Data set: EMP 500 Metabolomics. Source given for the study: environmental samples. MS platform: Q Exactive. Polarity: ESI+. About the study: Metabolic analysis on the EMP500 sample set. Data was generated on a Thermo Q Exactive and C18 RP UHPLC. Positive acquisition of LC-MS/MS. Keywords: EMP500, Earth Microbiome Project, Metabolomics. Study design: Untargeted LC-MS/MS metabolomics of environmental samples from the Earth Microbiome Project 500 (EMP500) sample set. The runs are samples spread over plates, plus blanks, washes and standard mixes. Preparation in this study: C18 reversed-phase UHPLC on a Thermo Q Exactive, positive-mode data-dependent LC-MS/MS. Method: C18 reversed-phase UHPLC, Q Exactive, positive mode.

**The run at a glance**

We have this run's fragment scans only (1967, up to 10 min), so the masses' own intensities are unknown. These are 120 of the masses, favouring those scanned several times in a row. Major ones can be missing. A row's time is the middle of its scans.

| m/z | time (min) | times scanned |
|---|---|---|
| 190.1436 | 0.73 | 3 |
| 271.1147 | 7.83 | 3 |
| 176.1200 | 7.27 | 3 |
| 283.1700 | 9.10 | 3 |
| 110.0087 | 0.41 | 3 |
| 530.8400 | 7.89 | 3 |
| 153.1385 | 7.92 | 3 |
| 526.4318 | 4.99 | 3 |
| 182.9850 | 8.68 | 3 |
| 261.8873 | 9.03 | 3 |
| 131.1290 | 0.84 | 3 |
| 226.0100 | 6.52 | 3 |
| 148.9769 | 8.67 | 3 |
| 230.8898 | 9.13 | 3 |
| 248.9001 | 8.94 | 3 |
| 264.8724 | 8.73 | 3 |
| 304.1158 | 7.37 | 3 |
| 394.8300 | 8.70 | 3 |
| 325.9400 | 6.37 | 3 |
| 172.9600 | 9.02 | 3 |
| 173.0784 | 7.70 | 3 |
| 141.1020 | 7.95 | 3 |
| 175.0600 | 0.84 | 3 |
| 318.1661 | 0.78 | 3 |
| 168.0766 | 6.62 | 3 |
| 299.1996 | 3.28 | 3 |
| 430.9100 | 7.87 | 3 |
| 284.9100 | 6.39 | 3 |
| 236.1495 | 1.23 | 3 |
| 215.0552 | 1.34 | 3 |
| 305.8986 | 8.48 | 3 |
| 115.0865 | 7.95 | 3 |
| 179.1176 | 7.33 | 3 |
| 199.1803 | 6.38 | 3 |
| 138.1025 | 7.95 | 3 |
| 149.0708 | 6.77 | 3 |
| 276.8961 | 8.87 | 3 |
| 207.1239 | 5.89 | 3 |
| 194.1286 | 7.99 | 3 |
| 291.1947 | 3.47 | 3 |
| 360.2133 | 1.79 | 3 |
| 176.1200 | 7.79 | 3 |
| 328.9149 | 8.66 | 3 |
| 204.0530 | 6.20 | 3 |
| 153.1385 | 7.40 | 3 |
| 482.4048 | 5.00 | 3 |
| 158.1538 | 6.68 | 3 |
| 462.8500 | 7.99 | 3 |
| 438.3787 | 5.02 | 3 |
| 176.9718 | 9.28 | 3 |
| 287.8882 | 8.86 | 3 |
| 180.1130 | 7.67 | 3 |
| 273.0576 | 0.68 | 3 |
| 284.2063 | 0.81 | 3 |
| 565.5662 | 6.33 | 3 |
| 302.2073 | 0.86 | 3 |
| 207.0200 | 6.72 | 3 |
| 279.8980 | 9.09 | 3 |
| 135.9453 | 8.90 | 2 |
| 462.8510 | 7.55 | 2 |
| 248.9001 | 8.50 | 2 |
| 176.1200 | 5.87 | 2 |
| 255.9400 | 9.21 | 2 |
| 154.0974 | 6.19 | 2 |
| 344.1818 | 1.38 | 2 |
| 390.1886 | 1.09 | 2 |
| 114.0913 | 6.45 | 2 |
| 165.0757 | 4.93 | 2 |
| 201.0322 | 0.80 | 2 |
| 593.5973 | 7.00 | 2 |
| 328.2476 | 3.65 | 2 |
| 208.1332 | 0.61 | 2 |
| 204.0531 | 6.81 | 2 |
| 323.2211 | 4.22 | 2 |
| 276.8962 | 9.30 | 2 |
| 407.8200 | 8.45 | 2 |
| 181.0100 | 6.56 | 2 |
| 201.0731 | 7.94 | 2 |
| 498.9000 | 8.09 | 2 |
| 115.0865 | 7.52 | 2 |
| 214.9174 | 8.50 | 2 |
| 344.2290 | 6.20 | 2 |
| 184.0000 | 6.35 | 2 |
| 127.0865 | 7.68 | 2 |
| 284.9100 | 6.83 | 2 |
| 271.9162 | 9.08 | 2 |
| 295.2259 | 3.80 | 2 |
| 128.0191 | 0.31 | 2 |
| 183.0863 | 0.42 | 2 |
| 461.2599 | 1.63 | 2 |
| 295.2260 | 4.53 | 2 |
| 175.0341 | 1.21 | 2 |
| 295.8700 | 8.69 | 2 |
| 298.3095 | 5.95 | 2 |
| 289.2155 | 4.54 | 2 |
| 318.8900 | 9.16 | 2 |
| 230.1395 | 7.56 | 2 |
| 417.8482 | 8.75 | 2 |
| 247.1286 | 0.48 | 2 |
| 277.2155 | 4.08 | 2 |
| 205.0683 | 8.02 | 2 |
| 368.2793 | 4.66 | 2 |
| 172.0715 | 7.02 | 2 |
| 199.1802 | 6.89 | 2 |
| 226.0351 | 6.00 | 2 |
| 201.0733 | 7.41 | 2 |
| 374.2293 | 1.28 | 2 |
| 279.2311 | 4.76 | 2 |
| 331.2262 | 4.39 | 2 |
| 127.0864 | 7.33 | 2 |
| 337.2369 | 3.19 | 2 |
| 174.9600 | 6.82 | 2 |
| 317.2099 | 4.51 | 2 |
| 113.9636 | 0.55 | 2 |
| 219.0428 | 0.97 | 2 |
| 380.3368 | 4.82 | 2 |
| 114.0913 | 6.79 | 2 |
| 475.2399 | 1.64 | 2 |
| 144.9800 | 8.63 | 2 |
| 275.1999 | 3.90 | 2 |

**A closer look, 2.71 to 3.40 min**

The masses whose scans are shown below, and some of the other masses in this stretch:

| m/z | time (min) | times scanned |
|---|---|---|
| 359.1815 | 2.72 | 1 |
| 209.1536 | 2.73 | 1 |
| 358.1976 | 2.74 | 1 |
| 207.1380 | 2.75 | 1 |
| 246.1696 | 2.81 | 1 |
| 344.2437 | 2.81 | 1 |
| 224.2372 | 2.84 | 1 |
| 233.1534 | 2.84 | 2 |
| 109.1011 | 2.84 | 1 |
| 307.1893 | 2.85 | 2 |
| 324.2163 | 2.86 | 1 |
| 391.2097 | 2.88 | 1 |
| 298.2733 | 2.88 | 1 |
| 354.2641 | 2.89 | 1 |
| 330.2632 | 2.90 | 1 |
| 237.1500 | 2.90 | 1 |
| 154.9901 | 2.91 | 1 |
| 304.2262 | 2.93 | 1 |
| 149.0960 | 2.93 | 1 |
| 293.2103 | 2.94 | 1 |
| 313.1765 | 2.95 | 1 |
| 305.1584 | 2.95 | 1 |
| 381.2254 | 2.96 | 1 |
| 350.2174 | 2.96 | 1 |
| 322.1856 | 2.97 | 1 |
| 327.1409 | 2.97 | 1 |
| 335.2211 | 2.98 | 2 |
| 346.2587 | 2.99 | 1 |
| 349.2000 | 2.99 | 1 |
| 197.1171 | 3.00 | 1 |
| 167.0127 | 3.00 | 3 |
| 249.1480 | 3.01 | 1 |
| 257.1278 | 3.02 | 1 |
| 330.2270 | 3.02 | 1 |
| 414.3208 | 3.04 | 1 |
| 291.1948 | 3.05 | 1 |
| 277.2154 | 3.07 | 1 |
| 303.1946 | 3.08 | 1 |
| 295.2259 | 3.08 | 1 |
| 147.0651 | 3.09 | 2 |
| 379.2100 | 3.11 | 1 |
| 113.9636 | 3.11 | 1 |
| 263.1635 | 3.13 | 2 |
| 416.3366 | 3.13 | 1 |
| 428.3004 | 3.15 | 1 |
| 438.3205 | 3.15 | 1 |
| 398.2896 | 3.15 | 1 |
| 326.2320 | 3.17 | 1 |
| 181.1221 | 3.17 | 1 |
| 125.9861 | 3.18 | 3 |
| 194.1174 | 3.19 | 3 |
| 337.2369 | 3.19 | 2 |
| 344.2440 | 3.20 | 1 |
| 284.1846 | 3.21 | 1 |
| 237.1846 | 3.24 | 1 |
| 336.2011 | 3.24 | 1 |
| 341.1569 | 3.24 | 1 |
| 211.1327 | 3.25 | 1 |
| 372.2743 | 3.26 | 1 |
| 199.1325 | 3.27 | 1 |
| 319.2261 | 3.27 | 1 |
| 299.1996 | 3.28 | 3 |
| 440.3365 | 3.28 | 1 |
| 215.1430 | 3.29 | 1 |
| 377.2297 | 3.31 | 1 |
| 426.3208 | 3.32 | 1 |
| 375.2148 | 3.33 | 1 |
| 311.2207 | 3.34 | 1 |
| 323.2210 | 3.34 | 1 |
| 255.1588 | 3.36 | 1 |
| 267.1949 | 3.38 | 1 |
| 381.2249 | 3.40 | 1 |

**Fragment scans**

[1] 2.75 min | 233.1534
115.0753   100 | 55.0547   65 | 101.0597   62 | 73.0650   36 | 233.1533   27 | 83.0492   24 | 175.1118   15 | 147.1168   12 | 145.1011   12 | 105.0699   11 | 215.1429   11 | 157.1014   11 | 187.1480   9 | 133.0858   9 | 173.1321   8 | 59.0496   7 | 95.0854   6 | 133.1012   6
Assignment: The ion is C15H21O2+. Confidence 1.00.
Peak assignments: 55.0547 C4H7+; 59.0496 C3H7O+; 73.0650 C4H9O+; 83.0492 C5H7O+; 95.0854 C7H11+; 101.0597 C5H9O2+; 105.0699 C8H9+; 115.0753 C6H11O2+; 133.1012 C10H13+; 145.1011 C11H13+ (C4H8O2 lost); 147.1168 C11H15+ (C4H6O2 lost); 157.1014 C12H13+ (C3H8O2 lost); 173.1321 C13H17+ (C2H4O2 lost); 175.1118 C12H15O+ (C3H6O lost); 187.1480 C14H19+ (CH2O2 lost); 215.1429 C15H19O+ (H2O lost); 233.1533 C15H21O2+ (precursor)

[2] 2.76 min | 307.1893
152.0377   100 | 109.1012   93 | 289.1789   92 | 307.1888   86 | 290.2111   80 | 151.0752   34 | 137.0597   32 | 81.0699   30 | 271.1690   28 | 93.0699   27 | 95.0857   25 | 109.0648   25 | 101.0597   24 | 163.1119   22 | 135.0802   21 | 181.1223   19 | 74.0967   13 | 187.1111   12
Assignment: Tentative composition C18H27O4+. Confidence 0.83.
Peak assignments: 81.0699 C6H9+; 93.0699 C7H9+; 95.0857 C7H11+; 101.0597 C5H9O2+; 109.0648 C7H9O+; 109.1012 C8H13+; 135.0802 C9H11O+; 137.0597 C8H9O2+; 151.0752 C9H11O2+; 163.1119 C11H15O+; 181.1223 C11H17O2+; 187.1111 C13H15O+; 271.1690 C18H23O2+ (2 H2O lost); 289.1789 C18H25O3+ (H2O lost); 307.1888 C18H27O4+ (precursor)

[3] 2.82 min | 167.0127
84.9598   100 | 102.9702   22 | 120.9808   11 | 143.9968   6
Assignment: Likely inorganic or metal-containing ion. Confidence 0.80.

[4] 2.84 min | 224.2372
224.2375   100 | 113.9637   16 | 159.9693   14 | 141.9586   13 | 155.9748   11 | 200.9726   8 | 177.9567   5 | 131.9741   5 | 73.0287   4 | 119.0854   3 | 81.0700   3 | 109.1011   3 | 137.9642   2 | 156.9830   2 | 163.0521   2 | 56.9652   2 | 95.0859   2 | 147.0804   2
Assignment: Tentative composition C15H30N+. Another ion of the same compound would help confirm this.

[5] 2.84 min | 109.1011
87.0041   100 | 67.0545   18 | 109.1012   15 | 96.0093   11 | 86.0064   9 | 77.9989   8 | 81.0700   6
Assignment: The ion is C8H13+. This scan alone may not settle the call. Some main peaks are unassigned, so the spectrum may be mixed.

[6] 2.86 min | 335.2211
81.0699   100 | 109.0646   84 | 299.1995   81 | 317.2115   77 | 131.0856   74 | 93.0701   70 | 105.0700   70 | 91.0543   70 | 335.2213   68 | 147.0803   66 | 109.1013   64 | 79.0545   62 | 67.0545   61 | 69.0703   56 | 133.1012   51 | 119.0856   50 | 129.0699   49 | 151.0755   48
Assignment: The ion is C20H31O4+. Confidence 1.00.
Peak assignments: 67.0545 C5H7+; 69.0703 C5H9+; 79.0545 C6H7+; 81.0699 C6H9+; 91.0543 C7H7+; 93.0701 C7H9+; 105.0700 C8H9+; 109.0646 C7H9O+; 109.1013 C8H13+; 119.0856 C9H11+; 129.0699 C10H9+; 131.0856 C10H11+; 133.1012 C10H13+; 147.0803 C10H11O+; 151.0755 C9H11O2+; 299.1995 C20H27O2+ (2 H2O lost); 317.2115 C20H29O3+ (H2O lost); 335.2213 C20H31O4+ (precursor)

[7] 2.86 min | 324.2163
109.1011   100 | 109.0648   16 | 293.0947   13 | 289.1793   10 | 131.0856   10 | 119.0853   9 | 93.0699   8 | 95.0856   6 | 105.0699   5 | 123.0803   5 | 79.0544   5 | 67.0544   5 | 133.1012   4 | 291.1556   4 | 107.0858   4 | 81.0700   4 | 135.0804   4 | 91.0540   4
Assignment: Ion C18H30NO4+, likely [M+NH4]+ of C18H26O4; structure open. Confidence 0.98.
Peak assignments: 67.0544 C5H7+; 79.0544 C6H7+; 81.0700 C6H9+; 93.0699 C7H9+; 95.0856 C7H11+; 105.0699 C8H9+; 107.0858 C8H11+; 109.0648 C7H9O+; 109.1011 C8H13+; 119.0853 C9H11+; 123.0803 C8H11O+; 131.0856 C10H11+; 133.1012 C10H13+; 135.0804 C9H11O+; 289.1793 C18H25O3+ (H2O + NH3 lost)

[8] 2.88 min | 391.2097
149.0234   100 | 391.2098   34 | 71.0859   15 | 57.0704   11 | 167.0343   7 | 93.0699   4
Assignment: Tentative composition C20H32NaO6+. Confidence 0.67.
Peak assignments: 57.0704 C4H9+; 71.0859 C5H11+; 93.0699 C7H9+; 149.0234 C8H5O3+; 167.0343 C8H7O4+; 391.2098 C20H32NaO6+ (precursor)

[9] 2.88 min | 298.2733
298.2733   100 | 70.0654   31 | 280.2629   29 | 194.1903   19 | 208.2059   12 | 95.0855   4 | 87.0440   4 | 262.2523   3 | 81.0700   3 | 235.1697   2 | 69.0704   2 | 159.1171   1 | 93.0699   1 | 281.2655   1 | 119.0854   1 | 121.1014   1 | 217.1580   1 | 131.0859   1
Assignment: Ion C18H36NO2+, likely [M+H]+ of C18H35NO2; structure open. Confidence 0.88.
Peak assignments: 69.0704 C5H9+; 70.0654 C4H8N+; 81.0700 C6H9+; 87.0440 C4H7O2+; 93.0699 C7H9+; 95.0855 C7H11+; 119.0854 C9H11+; 121.1014 C9H13+; 159.1171 C12H15+; 194.1903 C13H24N+; 208.2059 C14H26N+ (C4H10O2 lost); 262.2523 C18H32N+ (2 H2O lost); 280.2629 C18H34NO+ (H2O lost); 298.2733 C18H36NO2+ (precursor)
Ranked candidates for C18H35NO2 [M+H]+: CC(=O)C(C)CCCCCCCCC1CCC(O)C(C)N1: 15%; Lepadin D, CCCC(O)CCCCC1CCCC2NC(C)C(O)CC12: 11%; CCC(=O)CCCCCCCCCC1CCC(O)C(C)N1: 3%; other: 71%

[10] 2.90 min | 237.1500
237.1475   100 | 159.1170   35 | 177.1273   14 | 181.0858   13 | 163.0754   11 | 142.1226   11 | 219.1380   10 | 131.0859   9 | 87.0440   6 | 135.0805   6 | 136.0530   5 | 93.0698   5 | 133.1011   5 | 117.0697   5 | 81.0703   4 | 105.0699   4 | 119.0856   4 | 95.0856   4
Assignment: Ion C14H21O3+, likely [M+H]+ of C14H20O3; structure open. Confidence 0.85.
Peak assignments: 81.0703 C6H9+; 87.0440 C4H7O2+; 93.0698 C7H9+; 95.0856 C7H11+; 105.0699 C8H9+; 117.0697 C9H9+; 119.0856 C9H11+; 131.0859 C10H11+; 133.1011 C10H13+; 135.0805 C9H11O+; 159.1170 C12H15+ (C2H6O3 lost); 163.0754 C10H11O2+ (C4H10O lost); 177.1273 C12H17O+ (C2H4O2 lost); 181.0858 C10H13O3+ (C4H8 lost); 219.1380 C14H19O2+ (H2O lost); 237.1475 C14H21O3+ (precursor)

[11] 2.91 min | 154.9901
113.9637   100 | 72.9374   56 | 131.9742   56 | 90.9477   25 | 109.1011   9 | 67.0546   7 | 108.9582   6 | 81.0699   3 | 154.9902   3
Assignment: Likely inorganic or metal-containing ion. Confidence 0.80.

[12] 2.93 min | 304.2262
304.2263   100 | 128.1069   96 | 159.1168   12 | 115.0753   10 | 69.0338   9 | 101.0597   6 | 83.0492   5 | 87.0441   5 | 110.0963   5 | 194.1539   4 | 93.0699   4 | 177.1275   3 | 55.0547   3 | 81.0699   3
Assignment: The ion is C19H30NO2+. Confidence 0.94.
Peak assignments: 69.0338 C4H5O+; 83.0492 C5H7O+; 87.0441 C4H7O2+; 93.0699 C7H9+; 101.0597 C5H9O2+; 110.0963 C7H12N+; 115.0753 C6H11O2+; 128.1069 C7H14NO+; 159.1168 C12H15+; 194.1539 C12H20NO+; 304.2263 C19H30NO2+ (precursor)

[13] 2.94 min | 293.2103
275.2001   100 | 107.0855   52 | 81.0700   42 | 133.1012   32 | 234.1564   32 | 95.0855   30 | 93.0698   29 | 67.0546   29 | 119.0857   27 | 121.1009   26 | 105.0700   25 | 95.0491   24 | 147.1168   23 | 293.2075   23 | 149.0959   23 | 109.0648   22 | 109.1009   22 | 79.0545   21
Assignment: The ion is C18H29O3+. Confidence 1.00.
Peak assignments: 67.0546 C5H7+; 79.0545 C6H7+; 81.0700 C6H9+; 93.0698 C7H9+; 95.0491 C6H7O+; 95.0855 C7H11+; 105.0700 C8H9+; 107.0855 C8H11+; 109.0648 C7H9O+; 109.1009 C8H13+; 119.0857 C9H11+; 121.1009 C9H13+; 133.1012 C10H13+; 147.1168 C11H15+; 149.0959 C10H13O+; 275.2001 C18H27O2+ (H2O lost)

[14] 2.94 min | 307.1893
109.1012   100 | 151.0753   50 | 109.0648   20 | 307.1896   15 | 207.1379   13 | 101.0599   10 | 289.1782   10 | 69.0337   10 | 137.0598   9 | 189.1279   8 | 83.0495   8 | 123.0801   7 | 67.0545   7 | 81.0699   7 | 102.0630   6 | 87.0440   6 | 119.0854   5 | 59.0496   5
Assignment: Elutes with scan 7, and the two masses fit one molecule, C18H26O4, as [M+NH4]+ there and [M+H]+ here. That would make the ion C18H27O4+.
Peak assignments: 59.0496 C3H7O+; 67.0545 C5H7+; 69.0337 C4H5O+; 81.0699 C6H9+; 83.0495 C5H7O+; 87.0440 C4H7O2+; 101.0599 C5H9O2+; 109.0648 C7H9O+; 109.1012 C8H13+; 119.0854 C9H11+; 123.0801 C8H11O+; 137.0598 C8H9O2+; 151.0753 C9H11O2+; 189.1279 C13H17O+; 207.1379 C13H19O2+; 307.1896 C18H27O4+ (precursor)

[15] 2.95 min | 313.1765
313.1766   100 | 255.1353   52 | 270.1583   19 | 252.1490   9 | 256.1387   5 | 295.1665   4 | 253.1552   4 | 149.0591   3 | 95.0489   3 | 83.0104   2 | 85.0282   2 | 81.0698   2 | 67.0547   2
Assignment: Tentative composition C18H26NaO3+. Confidence 0.51.
Peak assignments: 95.0489 C6H7O+; 149.0591 C9H9O2+; 252.1490 C16H21NaO+•; 255.1353 C15H20NaO2+ (C3H6O lost); 270.1583 C16H23NaO2+•; 295.1665 C18H24NaO2+ (H2O lost); 313.1766 C18H26NaO3+ (precursor)

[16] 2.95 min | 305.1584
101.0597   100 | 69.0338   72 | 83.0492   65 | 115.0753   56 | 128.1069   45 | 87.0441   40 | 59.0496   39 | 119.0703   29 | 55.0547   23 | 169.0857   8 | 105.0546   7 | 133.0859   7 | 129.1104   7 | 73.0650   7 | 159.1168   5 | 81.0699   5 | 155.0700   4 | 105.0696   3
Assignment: Ion C14H25O7+, likely [M+H]+ of C14H24O7; structure open. Confidence 0.81.
Peak assignments: 55.0547 C4H7+; 59.0496 C3H7O+; 69.0338 C4H5O+; 73.0650 C4H9O+; 81.0699 C6H9+; 83.0492 C5H7O+; 87.0441 C4H7O2+; 101.0597 C5H9O2+; 105.0546 C4H9O3+; 115.0753 C6H11O2+; 119.0703 C5H11O3+; 133.0859 C6H13O3+; 155.0700 C8H11O3+; 159.1168 C12H15+; 169.0857 C9H13O3+

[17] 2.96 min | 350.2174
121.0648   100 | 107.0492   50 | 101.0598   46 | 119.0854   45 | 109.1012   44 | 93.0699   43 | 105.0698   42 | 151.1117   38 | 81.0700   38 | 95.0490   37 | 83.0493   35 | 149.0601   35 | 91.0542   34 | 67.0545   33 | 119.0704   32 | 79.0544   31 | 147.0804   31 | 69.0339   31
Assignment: Ion C16H32NO7+, likely [M+NH4]+ of C16H28O7; structure open. This scan alone may not settle the call. Confidence 0.72.
Peak assignments: 67.0545 C5H7+; 69.0339 C4H5O+; 79.0544 C6H7+; 81.0700 C6H9+; 83.0493 C5H7O+; 91.0542 C7H7+; 93.0699 C7H9+; 95.0490 C6H7O+; 101.0598 C5H9O2+; 105.0698 C8H9+; 107.0492 C7H7O+; 109.1012 C8H13+; 119.0704 C5H11O3+; 119.0854 C9H11+; 121.0648 C8H9O+; 147.0804 C10H11O+; 149.0601 C9H9O2+; 151.1117 C10H15O+

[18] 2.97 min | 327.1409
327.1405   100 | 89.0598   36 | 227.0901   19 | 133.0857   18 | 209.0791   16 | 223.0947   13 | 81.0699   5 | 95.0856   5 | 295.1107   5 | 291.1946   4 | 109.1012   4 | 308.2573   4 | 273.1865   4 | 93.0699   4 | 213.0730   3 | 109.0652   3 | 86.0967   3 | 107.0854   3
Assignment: Comes out with scan 16, and together they fit one molecule, C14H24O7, as [M+H]+ there and [M+Na]+ here. That would make the ion C14H24NaO7+.
Peak assignments: 81.0699 C6H9+; 89.0598 C4H9O2+; 93.0699 C7H9+; 95.0856 C7H11+; 107.0854 C8H11+; 109.0652 C7H9O+; 109.1012 C8H13+; 133.0857 C6H13O3+; 209.0791 C9H14NaO4+; 213.0730 C8H14NaO5+; 223.0947 C10H16NaO4+; 227.0901 C9H16NaO5+; 327.1405 C14H24NaO7+ (precursor)

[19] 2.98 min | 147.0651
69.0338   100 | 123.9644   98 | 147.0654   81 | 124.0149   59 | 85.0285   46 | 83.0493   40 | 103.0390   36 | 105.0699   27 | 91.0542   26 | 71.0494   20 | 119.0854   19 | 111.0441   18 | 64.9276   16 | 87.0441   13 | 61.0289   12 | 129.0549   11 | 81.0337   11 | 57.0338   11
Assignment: The ion is C6H11O4+. Confidence 1.00.
Peak assignments: 57.0338 C3H5O+ (C3H6O3 lost); 61.0289 C2H5O2+ (C4H6O2 lost); 69.0338 C4H5O+ (C2H6O3 lost); 71.0494 C4H7O+ (C2H4O3 lost); 81.0337 C5H5O+; 83.0493 C5H7O+ (CH2O2 + H2O lost); 85.0285 C4H5O2+ (C2H6O2 lost); 87.0441 C4H7O2+ (C2H4O2 lost); 103.0390 C4H7O3+ (C2H4O lost); 111.0441 C6H7O2+ (2 H2O lost); 129.0549 C6H9O3+ (H2O lost); 147.0654 C6H11O4+ (precursor)
Ranked candidates: Isosorbide, OC1COC2C(O)COC12 as [M+H]+: 21%; 1,5-anhydro-glucitol, OCC1OCC(O)C(O)C1O as [M+H-H2O]+: 8%; Arabino-2-deoxyhexose, OCC1OC(O)CC(O)C1O as [M+H-H2O]+: 7%; 2-[(1R)-1,2-dihydroxyethyl]oxolane-3,4-diol, OCC(O)C1OCC(O)C1O as [M+H-H2O]+: 5%; 5-[(1R)-1,2-dihydroxyethyl]oxolane-2,4-diol, OCC(O)C1OC(O)CC1O as [M+H-H2O]+: 3%; other: 56%

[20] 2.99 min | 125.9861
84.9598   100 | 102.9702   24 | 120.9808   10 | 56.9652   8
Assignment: Reads as calcium adduct ion (CaC3H4NO2+). Confidence 0.65.

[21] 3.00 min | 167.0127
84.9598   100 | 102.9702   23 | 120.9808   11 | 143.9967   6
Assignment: Likely inorganic or metal-containing ion. Confidence 0.80.

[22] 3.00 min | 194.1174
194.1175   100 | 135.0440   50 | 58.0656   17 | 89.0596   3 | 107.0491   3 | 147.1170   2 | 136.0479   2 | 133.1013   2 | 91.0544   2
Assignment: Ion C11H16NO2+, likely [M]+ of C11H16NO2; structure open. Confidence 0.86.
Peak assignments: 58.0656 C3H8N+; 107.0491 C7H7O+ (C4H9NO lost); 135.0440 C8H7O2+ (C3H9N lost); 194.1175 C11H16NO2+ (precursor)
Ranked candidates for C11H16NO2 [M]+: (4-carboxyphenyl)methyl-trimethylazanium, C[N+](C)(C)Cc1ccc(C(=O)O)cc1: 57%; (3-carboxyphenyl)methyl-trimethylazanium, C[N+](C)(C)Cc1cccc(C(=O)O)c1: 6%; other: 37%

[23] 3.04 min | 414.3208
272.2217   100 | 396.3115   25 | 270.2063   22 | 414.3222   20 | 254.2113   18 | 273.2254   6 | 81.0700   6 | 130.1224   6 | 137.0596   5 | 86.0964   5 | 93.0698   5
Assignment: Tentative composition C23H44NO5+. This scan alone may not settle the call. Confidence 0.67.
Peak assignments: 81.0700 C6H9+; 86.0964 C5H12N+; 93.0698 C7H9+; 130.1224 C7H16NO+; 137.0596 C8H9O2+; 254.2113 C15H28NO2+; 270.2063 C15H28NO3+; 272.2217 C15H30NO3+; 396.3115 C23H42NO4+ (H2O lost); 414.3222 C23H44NO5+ (precursor)

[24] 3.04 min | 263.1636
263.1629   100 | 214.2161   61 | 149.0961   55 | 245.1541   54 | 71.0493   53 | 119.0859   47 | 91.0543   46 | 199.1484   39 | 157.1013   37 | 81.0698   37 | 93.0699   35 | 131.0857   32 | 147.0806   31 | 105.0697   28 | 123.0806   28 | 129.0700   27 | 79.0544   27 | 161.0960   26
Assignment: The ion is C16H23O3+. Confidence 1.00.
Peak assignments: 71.0493 C4H7O+; 79.0544 C6H7+; 81.0698 C6H9+; 91.0543 C7H7+; 93.0699 C7H9+; 105.0697 C8H9+; 119.0859 C9H11+; 123.0806 C8H11O+; 129.0700 C10H9+; 131.0857 C10H11+; 147.0806 C10H11O+; 149.0961 C10H13O+; 157.1013 C12H13+; 161.0960 C11H13O+; 199.1484 C15H19+ (CH2O2 + H2O lost); 245.1541 C16H21O2+ (H2O lost); 263.1629 C16H23O3+ (precursor)

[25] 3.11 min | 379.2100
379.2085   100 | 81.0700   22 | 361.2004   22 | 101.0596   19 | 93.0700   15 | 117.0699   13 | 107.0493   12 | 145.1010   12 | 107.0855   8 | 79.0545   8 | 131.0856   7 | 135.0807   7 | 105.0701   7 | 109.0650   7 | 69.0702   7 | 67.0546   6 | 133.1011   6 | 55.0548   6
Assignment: Precursor loses H2O to 361.2004. Low-mass fragments fit 145.1010 C11H13+, 135.0807 C9H11O+, 133.1011 C10H13+, 131.0856 C10H11+, 117.0699 C9H9+, 109.0650 C7H9O+, 107.0855 C8H11+, 107.0493 C7H7O+, 105.0701 C8H9+, 93.0700 C7H9+, 81.0700 C6H9+, 79.0545 C6H7+, 69.0702 C5H9+, 67.0546 C5H7+, 55.0548 C4H7+. No confident formula. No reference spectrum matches.

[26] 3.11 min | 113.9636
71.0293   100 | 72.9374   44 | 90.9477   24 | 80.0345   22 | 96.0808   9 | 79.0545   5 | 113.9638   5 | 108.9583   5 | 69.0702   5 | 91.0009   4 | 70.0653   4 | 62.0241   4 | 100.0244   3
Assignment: Reads as iron adduct ion (FeC2H4NO+). This scan alone may not settle the call. Confidence 0.94.

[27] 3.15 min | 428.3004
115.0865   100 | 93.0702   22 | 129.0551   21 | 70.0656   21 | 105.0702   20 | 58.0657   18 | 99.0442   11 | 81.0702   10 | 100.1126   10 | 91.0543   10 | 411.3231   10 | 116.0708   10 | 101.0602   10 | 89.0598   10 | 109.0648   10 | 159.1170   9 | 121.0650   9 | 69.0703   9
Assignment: Tentative composition C23H42NO6+. Confidence 0.59.
Peak assignments: 69.0703 C5H9+; 81.0702 C6H9+; 91.0543 C7H7+; 93.0702 C7H9+; 99.0442 C5H7O2+; 101.0602 C5H9O2+; 105.0702 C8H9+; 109.0648 C7H9O+; 121.0650 C8H9O+; 129.0551 C6H9O3+; 159.1170 C12H15+

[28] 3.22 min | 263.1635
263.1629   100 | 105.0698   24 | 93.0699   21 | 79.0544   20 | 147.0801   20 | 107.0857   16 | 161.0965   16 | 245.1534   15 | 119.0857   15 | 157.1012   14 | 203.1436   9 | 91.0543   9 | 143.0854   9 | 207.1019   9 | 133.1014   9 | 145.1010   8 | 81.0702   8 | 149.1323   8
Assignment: The ion is C16H23O3+. Confidence 1.00.
Peak assignments: 79.0544 C6H7+; 81.0702 C6H9+; 91.0543 C7H7+; 93.0699 C7H9+; 105.0698 C8H9+; 107.0857 C8H11+; 119.0857 C9H11+; 133.1014 C10H13+; 143.0854 C11H11+; 145.1010 C11H13+; 147.0801 C10H11O+; 149.1323 C11H17+; 157.1012 C12H13+; 161.0965 C11H13O+; 203.1436 C14H19O+ (C2H4O2 lost); 207.1019 C12H15O3+ (C4H8 lost); 245.1534 C16H21O2+ (H2O lost); 263.1629 C16H23O3+ (precursor)

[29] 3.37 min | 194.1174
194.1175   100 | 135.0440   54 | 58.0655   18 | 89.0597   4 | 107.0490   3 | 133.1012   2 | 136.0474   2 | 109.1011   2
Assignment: The ion is C11H16NO2+. Confidence 1.00.
Peak assignments: 58.0655 C3H8N+; 107.0490 C7H7O+ (C4H9NO lost); 133.1012 C10H13+ (CH3NO2 lost); 135.0440 C8H7O2+ (C3H9N lost); 194.1175 C11H16NO2+ (precursor)

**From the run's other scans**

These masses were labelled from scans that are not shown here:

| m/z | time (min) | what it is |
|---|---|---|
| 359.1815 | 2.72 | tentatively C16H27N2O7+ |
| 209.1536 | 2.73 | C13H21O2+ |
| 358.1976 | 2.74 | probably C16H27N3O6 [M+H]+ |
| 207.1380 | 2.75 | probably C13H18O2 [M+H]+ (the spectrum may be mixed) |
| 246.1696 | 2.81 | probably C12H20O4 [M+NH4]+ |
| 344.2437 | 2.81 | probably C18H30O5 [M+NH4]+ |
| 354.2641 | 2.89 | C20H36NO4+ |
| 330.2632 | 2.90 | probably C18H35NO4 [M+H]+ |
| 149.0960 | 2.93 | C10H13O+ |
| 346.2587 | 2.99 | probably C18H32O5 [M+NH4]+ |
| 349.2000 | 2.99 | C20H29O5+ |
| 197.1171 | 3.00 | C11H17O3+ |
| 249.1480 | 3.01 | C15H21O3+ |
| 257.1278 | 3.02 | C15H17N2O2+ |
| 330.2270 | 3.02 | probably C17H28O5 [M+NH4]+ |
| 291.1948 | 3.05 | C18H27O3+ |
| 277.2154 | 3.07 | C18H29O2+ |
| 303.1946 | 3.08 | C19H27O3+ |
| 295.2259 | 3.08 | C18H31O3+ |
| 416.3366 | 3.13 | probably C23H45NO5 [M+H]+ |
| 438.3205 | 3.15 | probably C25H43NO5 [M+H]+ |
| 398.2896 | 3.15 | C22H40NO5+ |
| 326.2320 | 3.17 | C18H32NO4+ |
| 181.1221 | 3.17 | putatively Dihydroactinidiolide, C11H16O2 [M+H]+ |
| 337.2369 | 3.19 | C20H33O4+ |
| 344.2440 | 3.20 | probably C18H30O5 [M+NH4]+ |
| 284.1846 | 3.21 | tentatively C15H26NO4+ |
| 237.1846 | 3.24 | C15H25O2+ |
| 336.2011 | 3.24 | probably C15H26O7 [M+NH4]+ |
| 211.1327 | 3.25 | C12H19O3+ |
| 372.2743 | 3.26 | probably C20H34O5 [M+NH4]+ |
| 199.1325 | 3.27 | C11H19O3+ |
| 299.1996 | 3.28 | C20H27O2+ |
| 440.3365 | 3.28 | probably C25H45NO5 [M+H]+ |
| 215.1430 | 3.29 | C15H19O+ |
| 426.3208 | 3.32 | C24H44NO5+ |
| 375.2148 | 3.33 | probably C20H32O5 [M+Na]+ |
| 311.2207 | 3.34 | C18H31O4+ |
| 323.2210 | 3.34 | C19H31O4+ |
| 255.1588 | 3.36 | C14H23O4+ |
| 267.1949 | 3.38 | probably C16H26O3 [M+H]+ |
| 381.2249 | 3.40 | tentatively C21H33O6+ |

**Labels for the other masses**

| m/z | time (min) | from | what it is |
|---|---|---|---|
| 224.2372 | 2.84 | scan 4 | tentatively C15H30N+ |
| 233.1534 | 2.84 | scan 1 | C15H21O2+ |
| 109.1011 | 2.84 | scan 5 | probably C8H13+ (the spectrum may be mixed) |
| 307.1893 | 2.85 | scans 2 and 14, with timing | probably [M+H]+ of the molecule that gives 324.2163 (C18H26O4) |
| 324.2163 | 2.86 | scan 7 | probably C18H26O4 [M+NH4]+ |
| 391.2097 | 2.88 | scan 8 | tentatively C20H32NaO6+ |
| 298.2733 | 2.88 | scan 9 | probably C18H35NO2 [M+H]+ |
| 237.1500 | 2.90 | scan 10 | probably C14H20O3 [M+H]+ |
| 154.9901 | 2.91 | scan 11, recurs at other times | probably an inorganic or metal-containing ion (perhaps background, or a peak's tail) |
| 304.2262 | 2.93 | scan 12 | C19H30NO2+ |
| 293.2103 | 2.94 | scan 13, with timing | probably [M+H-2H2O]+ of the molecule that gives 346.2587 (C18H32O5) |
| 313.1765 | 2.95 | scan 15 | tentatively C18H26NaO3+ |
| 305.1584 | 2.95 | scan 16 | probably C14H24O7 [M+H]+ |
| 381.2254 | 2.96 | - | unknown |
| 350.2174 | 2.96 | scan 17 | probably C16H28O7 [M+NH4]+ |
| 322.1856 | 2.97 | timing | probably [M+NH4]+ of the molecule that gives 305.1584 (C14H24O7) |
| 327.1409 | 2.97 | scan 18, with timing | probably [M+Na]+ of the molecule that gives 305.1584 (C14H24O7) |
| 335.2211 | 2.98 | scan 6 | C20H31O4+ |
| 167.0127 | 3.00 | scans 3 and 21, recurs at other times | probably an inorganic or metal-containing ion (perhaps background, or a peak's tail) |
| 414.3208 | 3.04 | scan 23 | tentatively C23H44NO5+ |
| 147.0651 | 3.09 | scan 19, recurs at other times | C6H11O4+ (perhaps background, or a peak's tail) |
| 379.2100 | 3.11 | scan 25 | unknown |
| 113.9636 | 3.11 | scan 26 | probably an iron adduct ion |
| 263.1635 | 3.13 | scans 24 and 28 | C16H23O3+ |
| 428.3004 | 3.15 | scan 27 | tentatively C23H42NO6+ |
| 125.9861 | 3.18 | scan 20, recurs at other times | probably a calcium adduct ion (perhaps background, or a peak's tail) |
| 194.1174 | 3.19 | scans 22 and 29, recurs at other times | probably C11H16NO2 [M]+ (perhaps background, or a peak's tail) |
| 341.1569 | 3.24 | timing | probably [M+Na]+ of the molecule that gives 336.2011 (C15H26O7) |
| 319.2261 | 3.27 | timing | probably [M+H-2H2O]+ of the molecule that gives 372.2743 (C20H34O5) |
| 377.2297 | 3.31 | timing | probably [M+Na]+ of the molecule that gives 372.2743 (C20H34O5) |

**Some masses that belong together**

- At 2.86 min, 2 masses probably come from one molecule, C18H26O4: 324.2163 [M+NH4]+ and 307.1893 [M+H]+.
- At 2.95 min, 3 masses probably come from one molecule, C14H24O7: 305.1584 [M+H]+, 327.1409 [M+Na]+ and 322.1856 [M+NH4]+.
- At 2.99 min, 2 masses probably come from one molecule, C18H32O5: 346.2587 [M+NH4]+ and 293.2103 [M+H-2H2O]+.
- At 3.24 min, 2 masses probably come from one molecule, C15H26O7: 336.2011 [M+NH4]+ and 341.1569 [M+Na]+.
- At 3.26 min, 3 masses probably come from one molecule, C20H34O5: 372.2743 [M+NH4]+, 377.2297 [M+Na]+ and 319.2261 [M+H-2H2O]+.